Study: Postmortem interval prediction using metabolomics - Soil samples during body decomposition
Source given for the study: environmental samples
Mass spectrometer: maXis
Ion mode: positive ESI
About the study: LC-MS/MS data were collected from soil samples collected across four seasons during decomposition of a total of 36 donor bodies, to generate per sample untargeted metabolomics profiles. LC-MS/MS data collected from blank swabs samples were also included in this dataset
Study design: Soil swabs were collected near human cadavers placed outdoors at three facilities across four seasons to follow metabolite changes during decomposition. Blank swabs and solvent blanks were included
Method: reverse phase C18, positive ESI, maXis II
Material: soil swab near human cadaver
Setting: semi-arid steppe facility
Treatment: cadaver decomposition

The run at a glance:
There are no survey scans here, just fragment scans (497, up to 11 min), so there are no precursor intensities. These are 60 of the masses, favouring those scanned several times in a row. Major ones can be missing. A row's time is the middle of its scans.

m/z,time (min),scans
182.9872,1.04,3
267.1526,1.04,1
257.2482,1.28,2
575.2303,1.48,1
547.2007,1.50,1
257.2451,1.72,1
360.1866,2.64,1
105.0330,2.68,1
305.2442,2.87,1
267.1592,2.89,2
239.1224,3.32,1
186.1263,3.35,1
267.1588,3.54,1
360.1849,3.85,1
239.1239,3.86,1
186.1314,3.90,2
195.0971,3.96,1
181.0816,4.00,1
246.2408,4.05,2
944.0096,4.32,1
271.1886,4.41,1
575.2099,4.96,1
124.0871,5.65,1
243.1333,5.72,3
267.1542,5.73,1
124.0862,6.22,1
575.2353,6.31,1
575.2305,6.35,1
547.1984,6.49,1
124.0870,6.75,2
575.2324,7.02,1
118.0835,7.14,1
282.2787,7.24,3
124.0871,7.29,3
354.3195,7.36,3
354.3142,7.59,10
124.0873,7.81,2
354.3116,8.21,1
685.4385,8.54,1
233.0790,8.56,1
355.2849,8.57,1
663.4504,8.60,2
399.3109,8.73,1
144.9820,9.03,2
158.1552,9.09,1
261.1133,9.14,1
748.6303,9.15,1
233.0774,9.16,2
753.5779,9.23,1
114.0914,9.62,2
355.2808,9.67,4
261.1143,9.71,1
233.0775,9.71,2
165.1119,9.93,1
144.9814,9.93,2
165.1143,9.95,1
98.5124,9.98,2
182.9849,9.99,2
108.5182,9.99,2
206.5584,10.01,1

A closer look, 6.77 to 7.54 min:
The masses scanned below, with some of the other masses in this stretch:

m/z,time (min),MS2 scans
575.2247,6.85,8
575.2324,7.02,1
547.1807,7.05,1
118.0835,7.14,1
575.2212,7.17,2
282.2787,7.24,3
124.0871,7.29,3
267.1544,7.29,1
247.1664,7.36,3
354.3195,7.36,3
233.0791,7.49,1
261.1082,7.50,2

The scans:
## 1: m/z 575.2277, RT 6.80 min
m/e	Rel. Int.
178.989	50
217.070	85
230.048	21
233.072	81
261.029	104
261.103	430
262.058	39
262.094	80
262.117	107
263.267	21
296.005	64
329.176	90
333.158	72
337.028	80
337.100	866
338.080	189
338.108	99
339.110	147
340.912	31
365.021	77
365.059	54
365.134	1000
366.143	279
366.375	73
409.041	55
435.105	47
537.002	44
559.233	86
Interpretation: Ion C31H36NaO9+, likely [M+Na]+ of C31H36O9; structure open.
Peak formulas, by exact mass:
329.176 = C20H25O4+
337.028 = C16H10NaO7+
339.110 = C16H19O8+
365.059 = C18H14NaO7+
365.134 = C20H22NaO5+

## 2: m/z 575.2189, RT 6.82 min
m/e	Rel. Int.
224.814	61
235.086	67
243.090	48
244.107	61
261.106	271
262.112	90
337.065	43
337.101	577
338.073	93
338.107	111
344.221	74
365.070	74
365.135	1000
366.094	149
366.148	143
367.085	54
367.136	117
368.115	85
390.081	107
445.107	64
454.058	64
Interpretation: Ion C31H36NaO9+, likely [M+Na]+ of C31H36O9; structure open.
Peak formulas, by exact mass:
337.065 = C17H14NaO6+
337.101 = C18H18NaO5+
365.070 = C20H13O7+
367.085 = C20H15O7+

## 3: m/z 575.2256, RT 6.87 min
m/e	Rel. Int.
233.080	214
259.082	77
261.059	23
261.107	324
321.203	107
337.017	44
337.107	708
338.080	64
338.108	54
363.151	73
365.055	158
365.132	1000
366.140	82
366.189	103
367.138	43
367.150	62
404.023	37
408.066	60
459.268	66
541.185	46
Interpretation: Ion C31H36NaO9+, likely [M+Na]+ of C31H36O9; structure open. A better scan would help confirm this.
Peak formulas, by exact mass:
261.107 = C13H18NaO4+
365.132 = C20H22NaO5+

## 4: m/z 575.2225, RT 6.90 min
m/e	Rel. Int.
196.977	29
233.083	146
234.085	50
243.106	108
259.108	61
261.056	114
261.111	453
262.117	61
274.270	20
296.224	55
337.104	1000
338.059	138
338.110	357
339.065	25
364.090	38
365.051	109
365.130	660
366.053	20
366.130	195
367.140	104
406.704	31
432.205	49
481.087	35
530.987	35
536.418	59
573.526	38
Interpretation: Ion C31H36NaO9+, likely [M+Na]+ of C31H36O9; structure open.
Peak formulas, by exact mass:
233.083 = C13H13O4+
243.106 = C8H19O8+
259.108 = C17H16NaO+

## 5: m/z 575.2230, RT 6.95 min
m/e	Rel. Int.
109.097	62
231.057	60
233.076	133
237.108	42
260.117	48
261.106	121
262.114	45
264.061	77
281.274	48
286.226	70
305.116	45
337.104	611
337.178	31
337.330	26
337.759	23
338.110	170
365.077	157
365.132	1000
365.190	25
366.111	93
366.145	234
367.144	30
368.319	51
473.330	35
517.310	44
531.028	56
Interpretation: Ion C31H36NaO9+, likely [M+Na]+ of C31H36O9; structure open.
Peak formulas, by exact mass:
233.076 = C11H14NaO4+
237.108 = C11H18NaO4+
365.132 = C20H22NaO5+

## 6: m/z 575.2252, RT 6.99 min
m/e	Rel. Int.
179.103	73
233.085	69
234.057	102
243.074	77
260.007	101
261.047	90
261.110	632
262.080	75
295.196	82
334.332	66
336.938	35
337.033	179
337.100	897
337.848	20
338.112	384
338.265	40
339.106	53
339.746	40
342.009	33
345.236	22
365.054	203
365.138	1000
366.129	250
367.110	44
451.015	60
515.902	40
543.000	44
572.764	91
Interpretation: Ion C31H36NaO9+, likely [M+Na]+ of C31H36O9; structure open. A better scan would help confirm this.
Peak formulas, by exact mass:
179.103 = C9H16NaO2+
243.074 = C7H15O9+

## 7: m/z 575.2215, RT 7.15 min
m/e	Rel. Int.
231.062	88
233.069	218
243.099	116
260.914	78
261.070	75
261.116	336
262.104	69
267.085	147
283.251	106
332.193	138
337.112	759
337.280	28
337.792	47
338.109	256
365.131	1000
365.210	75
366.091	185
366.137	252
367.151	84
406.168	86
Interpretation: Tentative composition C31H36NaO9+. A better scan would help confirm this. Much of the strong signal is not assigned to this ion.

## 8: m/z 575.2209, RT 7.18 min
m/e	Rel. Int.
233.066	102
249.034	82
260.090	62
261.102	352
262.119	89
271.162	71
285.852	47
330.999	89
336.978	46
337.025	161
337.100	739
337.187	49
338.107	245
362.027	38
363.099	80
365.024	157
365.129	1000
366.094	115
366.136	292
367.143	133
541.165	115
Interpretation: Tentative composition C31H36NaO9+. A better scan would help confirm this. Much of the strong signal is not assigned to this ion.

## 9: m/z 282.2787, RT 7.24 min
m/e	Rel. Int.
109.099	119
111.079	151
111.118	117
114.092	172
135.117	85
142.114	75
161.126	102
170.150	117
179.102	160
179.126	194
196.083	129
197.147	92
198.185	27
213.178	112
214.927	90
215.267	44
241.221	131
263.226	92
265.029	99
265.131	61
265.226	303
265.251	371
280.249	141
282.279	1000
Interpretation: Tentative composition C18H36NO+.

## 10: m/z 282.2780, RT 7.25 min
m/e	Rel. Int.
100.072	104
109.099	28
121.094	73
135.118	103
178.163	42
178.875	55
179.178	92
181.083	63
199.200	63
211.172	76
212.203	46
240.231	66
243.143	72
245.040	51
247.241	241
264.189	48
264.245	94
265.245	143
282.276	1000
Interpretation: The ion is C18H36NO+. A better scan would help confirm this.

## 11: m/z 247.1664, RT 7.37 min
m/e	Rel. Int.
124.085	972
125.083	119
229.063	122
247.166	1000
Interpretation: The ion is C12H19N6+. A better scan would help confirm this.

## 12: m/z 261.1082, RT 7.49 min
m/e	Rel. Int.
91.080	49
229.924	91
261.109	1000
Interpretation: Tentative composition C13H18NaO4+. A better scan would help confirm this.

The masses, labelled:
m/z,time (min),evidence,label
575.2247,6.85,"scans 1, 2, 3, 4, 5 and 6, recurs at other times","probably C31H36O9 [M+Na]+ (perhaps background, or a peak's tail)"
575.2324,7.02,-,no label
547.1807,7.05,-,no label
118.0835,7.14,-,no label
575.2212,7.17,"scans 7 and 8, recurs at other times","tentatively C31H36NaO9+ (the spectrum may be mixed) (perhaps background, or a peak's tail)"
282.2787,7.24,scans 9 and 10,tentatively C18H36NO+
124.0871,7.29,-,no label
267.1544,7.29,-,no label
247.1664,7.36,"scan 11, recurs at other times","probably C12H19N6+ (perhaps background, or a peak's tail)"
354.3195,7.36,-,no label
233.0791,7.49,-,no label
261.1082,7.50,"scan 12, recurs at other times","tentatively C13H18NaO4+ (perhaps background, or a peak's tail)"